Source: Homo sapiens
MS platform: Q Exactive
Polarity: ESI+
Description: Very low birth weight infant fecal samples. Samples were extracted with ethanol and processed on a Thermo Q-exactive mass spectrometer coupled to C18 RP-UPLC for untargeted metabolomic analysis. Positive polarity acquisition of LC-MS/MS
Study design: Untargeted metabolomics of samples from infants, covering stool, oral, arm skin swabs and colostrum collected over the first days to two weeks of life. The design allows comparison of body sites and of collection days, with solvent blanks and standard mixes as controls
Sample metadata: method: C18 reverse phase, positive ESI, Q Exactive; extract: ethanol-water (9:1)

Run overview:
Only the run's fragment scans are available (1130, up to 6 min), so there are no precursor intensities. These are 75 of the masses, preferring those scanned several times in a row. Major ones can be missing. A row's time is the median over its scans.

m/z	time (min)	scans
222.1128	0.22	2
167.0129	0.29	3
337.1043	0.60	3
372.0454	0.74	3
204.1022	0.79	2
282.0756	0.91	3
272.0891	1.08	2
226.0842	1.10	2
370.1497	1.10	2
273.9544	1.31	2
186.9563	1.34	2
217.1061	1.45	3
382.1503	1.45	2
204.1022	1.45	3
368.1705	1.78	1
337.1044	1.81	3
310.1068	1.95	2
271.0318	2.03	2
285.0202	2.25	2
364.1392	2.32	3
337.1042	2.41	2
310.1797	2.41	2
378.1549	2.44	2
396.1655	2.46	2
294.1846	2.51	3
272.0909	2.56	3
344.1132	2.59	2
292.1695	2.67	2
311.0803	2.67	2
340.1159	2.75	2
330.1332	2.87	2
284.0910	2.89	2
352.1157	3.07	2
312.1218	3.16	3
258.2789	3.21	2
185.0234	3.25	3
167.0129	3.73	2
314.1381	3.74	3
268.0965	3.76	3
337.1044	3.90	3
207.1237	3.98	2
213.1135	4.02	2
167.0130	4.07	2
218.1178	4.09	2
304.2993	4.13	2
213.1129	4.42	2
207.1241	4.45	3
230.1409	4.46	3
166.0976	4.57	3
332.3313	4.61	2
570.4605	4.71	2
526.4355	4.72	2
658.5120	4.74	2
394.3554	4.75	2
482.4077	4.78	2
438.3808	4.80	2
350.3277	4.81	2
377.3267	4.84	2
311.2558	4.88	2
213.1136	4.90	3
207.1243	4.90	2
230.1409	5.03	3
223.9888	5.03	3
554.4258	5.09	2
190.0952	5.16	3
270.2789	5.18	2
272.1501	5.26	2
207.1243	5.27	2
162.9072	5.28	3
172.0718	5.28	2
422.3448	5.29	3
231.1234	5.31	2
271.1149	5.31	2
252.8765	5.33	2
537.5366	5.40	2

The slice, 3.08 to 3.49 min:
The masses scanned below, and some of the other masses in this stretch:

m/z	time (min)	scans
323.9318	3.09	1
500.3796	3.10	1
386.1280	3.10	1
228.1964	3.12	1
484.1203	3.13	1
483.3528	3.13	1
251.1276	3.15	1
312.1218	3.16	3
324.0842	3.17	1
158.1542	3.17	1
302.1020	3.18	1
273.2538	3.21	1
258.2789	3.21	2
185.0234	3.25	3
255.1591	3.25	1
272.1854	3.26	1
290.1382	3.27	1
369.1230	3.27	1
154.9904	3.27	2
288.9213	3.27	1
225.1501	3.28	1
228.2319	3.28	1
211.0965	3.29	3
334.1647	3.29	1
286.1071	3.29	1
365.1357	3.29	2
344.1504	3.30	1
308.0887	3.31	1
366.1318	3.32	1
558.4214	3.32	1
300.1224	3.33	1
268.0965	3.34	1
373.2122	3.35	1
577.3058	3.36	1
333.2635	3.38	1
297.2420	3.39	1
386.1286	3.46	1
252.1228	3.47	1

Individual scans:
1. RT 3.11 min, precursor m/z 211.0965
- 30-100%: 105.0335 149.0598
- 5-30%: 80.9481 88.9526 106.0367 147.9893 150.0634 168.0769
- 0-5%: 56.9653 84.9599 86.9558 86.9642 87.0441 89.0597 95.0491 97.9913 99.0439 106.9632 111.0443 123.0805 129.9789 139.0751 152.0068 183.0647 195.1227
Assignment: Likely 2-(2-Hydroxyethoxy)ethyl benzoate, O=C(OCCOCCO)c1ccccc1 (C11H14O4, [M+H]+). Likely class: Benzene and substituted derivatives.
Ranked candidates for C11H14O4 [M+H]+:
- 2-(2-Hydroxyethoxy)ethyl benzoate, O=C(OCCOCCO)c1ccccc1 73%
- not listed 27%
Fragment ions:
- 105.0335 C7H5O+ benzoyl
- 111.0443 C6H7O2+
- 149.0598 C9H9O2+ (piece *CCOC(=O)c1ccccc1)

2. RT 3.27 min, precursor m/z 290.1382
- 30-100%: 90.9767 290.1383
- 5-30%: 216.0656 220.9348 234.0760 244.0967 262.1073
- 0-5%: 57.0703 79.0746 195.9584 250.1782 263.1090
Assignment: Likely formula C16H19NO4 ([M+H]+, ion C16H20NO4+).

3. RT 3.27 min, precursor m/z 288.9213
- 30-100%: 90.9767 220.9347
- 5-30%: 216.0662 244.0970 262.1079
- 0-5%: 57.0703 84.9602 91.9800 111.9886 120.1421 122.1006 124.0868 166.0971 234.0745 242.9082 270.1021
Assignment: Likely inorganic or metal-containing ion. A better scan would help confirm this.

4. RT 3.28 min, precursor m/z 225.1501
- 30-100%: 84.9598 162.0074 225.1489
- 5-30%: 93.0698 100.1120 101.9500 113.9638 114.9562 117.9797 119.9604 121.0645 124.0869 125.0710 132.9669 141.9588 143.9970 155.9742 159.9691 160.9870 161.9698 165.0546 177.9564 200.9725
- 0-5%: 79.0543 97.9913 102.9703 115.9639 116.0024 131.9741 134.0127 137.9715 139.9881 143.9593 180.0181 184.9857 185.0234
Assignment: Fragments with one fitting formula: 93.0698 C7H9+, 79.0543 C6H7+.

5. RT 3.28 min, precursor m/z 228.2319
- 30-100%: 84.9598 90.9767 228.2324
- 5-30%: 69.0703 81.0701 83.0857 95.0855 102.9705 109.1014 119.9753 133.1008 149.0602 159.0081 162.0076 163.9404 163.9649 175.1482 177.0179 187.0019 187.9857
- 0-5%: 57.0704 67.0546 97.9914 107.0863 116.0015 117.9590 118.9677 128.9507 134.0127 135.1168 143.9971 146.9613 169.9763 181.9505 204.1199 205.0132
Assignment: Ion formula probably C14H30NO+. A better scan would help confirm this. Some main peaks are unassigned, so the spectrum may be mixed.

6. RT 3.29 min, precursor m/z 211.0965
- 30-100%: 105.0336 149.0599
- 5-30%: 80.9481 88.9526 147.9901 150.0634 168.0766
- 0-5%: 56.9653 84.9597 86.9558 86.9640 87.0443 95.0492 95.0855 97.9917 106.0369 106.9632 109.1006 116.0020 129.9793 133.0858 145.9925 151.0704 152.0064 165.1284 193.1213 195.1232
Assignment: Likely 2-(2-Hydroxyethoxy)ethyl benzoate, O=C(OCCOCCO)c1ccccc1 (C11H14O4, [M+H]+). Likely class: Benzene and substituted derivatives.
Ranked candidates for C11H14O4 [M+H]+:
- 2-(2-Hydroxyethoxy)ethyl benzoate, O=C(OCCOCCO)c1ccccc1 73%
- not listed 27%
Fragment ions:
- 105.0336 C7H5O+ benzoyl
- 149.0599 C9H9O2+ (piece *CCOC(=O)c1ccccc1)

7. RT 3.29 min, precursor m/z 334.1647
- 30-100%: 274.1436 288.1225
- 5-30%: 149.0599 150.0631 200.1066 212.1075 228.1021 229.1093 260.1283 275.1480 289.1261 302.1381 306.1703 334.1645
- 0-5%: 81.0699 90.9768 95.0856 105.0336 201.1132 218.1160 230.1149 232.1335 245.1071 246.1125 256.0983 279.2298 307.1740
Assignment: Likely formula C18H23NO5 ([M+H]+, ion C18H24NO5+).
Fragment ions:
- 149.0599 C9H9O2+
- 200.1066 C13H14NO+
- 201.1132 C10H17O4+
- 212.1075 C14H14NO+
- 228.1021 C14H14NO2+
- 246.1125 C14H16NO3+ loss of C4H8O2
- 260.1283 C15H18NO3+ loss of C3H6O2
- 274.1436 C16H20NO3+ loss of C2H4O2
- 288.1225 C16H18NO4+ loss of C2H6O
- 302.1381 C17H20NO4+ loss of CH4O
- 306.1703 C17H24NO4+ loss of CO
- 334.1645 precursor

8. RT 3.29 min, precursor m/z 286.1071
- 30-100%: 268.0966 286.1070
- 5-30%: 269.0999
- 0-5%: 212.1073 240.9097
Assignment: Likely Coumarin 343, O=C(O)c1cc2cc3c4c(c2oc1=O)CCCN4CCC3 (C16H15NO4, [M+H]+). Likely class: Coumarins and derivatives.
Ranked candidates for C16H15NO4 [M+H]+:
- Coumarin 343, O=C(O)c1cc2cc3c4c(c2oc1=O)CCCN4CCC3 82%
- not listed 18%
Fragment ions:
- 268.0966 C16H14NO3+ loss of H2O
- 286.1070 precursor

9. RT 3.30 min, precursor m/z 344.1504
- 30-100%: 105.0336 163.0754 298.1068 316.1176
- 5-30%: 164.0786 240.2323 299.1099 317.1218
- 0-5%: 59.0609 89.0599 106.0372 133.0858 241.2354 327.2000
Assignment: Ion formula probably C19H22NO5+.
Fragment ions:
- 105.0336 C7H5O+
- 163.0754 C10H11O2+
- 298.1068 C17H16NO4+ loss of C2H6O
- 316.1176 C17H18NO5+ loss of C2H4

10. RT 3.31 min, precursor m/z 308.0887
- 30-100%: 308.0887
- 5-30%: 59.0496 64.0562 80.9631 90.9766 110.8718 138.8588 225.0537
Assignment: Elutes with scan 8, and the two masses fit one molecule, C16H15NO4, as [M+H]+ there and [M+Na]+ here. So this ion is probably C16H15NNaO4+.

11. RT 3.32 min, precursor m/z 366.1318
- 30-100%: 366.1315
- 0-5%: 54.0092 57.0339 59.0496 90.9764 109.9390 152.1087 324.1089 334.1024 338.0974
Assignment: Ion formula probably C19H21NNaO5+.
Fragment ions:
- 57.0339 C3H5O+
- 59.0496 C3H7O+
- 334.1024 C18H17NNaO4+ loss of CH4O
- 338.0974 C17H17NNaO5+ loss of C2H4
- 366.1315 precursor

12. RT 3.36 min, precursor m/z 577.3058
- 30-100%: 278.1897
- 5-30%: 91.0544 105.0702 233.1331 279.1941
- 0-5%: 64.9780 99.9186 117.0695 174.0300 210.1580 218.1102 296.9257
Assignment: Fragments with one fitting formula: 105.0702 C8H9+, 91.0544 C7H7+.

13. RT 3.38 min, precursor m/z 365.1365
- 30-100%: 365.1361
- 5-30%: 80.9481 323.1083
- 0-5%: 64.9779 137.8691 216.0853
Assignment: Ion formula probably C20H22NaO5+. A better scan would help confirm this.

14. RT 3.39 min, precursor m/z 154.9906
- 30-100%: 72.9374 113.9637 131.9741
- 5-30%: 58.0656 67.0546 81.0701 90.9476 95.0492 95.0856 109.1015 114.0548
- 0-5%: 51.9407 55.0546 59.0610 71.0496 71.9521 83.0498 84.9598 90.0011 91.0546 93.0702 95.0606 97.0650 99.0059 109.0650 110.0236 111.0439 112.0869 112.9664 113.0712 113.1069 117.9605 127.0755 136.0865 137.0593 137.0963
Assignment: Probably not a sample metabolite as such: iron adduct ion, FeC4H7N2O+.

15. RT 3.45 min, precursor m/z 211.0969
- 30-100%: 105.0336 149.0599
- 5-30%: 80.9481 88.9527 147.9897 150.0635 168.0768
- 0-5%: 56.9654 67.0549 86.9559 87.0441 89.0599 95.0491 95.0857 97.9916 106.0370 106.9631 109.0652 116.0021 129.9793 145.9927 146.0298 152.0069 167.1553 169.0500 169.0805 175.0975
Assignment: Likely 2-(2-Hydroxyethoxy)ethyl benzoate, O=C(OCCOCCO)c1ccccc1 (C11H14O4, [M+H]+). Likely class: Benzene and substituted derivatives.
Ranked candidates for C11H14O4 [M+H]+:
- 2-(2-Hydroxyethoxy)ethyl benzoate, O=C(OCCOCCO)c1ccccc1 73%
- not listed 27%
Fragment ions:
- 95.0857 C7H11+
- 105.0336 C7H5O+ benzoyl
- 149.0599 C9H9O2+ (piece *CCOC(=O)c1ccccc1)

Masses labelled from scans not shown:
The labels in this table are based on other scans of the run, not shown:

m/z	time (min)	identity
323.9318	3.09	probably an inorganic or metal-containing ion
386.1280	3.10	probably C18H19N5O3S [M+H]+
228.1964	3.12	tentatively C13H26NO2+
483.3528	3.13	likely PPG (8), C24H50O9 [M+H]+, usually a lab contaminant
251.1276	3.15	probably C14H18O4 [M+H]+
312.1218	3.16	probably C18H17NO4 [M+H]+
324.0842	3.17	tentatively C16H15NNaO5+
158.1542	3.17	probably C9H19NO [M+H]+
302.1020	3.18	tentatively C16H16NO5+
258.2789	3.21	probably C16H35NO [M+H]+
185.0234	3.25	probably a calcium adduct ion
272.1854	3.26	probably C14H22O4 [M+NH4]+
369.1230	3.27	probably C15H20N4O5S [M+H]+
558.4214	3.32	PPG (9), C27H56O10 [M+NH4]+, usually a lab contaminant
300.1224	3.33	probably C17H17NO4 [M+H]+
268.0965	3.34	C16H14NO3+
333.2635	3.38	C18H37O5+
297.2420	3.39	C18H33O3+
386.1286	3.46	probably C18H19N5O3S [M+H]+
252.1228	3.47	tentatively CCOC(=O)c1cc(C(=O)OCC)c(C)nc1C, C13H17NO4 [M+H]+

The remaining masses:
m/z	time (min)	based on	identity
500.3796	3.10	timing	probably [M+NH4]+ of the molecule that gives 483.3528 (likely PPG (8)), usually a lab contaminant
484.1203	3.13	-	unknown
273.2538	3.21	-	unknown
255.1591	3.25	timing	probably [M+H]+ of the molecule that gives 272.1854 (C14H22O4)
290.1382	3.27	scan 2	probably C16H19NO4 [M+H]+
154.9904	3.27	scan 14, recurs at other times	probably an iron adduct ion (perhaps background, or a peak's tail)
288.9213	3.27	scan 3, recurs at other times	probably an inorganic or metal-containing ion (perhaps background, or a peak's tail)
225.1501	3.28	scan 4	unknown
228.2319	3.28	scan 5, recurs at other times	tentatively C14H30NO+ (the spectrum may be mixed) (perhaps background, or a peak's tail)
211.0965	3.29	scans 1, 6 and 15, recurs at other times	likely 2-(2-Hydroxyethoxy)ethyl benzoate, C11H14O4 [M+H]+, usually a lab contaminant (perhaps background, or a peak's tail)
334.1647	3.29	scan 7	probably C18H23NO5 [M+H]+
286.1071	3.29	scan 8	likely Coumarin 343, C16H15NO4 [M+H]+, usually a lab contaminant
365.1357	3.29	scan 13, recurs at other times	tentatively C20H22NaO5+ (perhaps background, or a peak's tail)
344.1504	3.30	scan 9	tentatively C19H22NO5+
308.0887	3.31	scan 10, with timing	probably [M+Na]+ of the molecule that gives 286.1071 (likely Coumarin 343), usually a lab contaminant
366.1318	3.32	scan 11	tentatively C19H21NNaO5+
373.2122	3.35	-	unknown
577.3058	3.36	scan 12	unknown

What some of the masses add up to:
- At 3.13 min, 2 masses probably come from one molecule, likely PPG (8) (C24H50O9), usually a lab contaminant: 483.3528 [M+H]+ and 500.3796 [M+NH4]+.
- At 3.26 min, 2 masses probably come from one molecule, C14H22O4: 272.1854 [M+NH4]+ and 255.1591 [M+H]+.
- At 3.29 min, 2 masses probably come from one molecule, likely Coumarin 343 (C16H15NO4), usually a lab contaminant: 286.1071 [M+H]+ and 308.0887 [M+Na]+.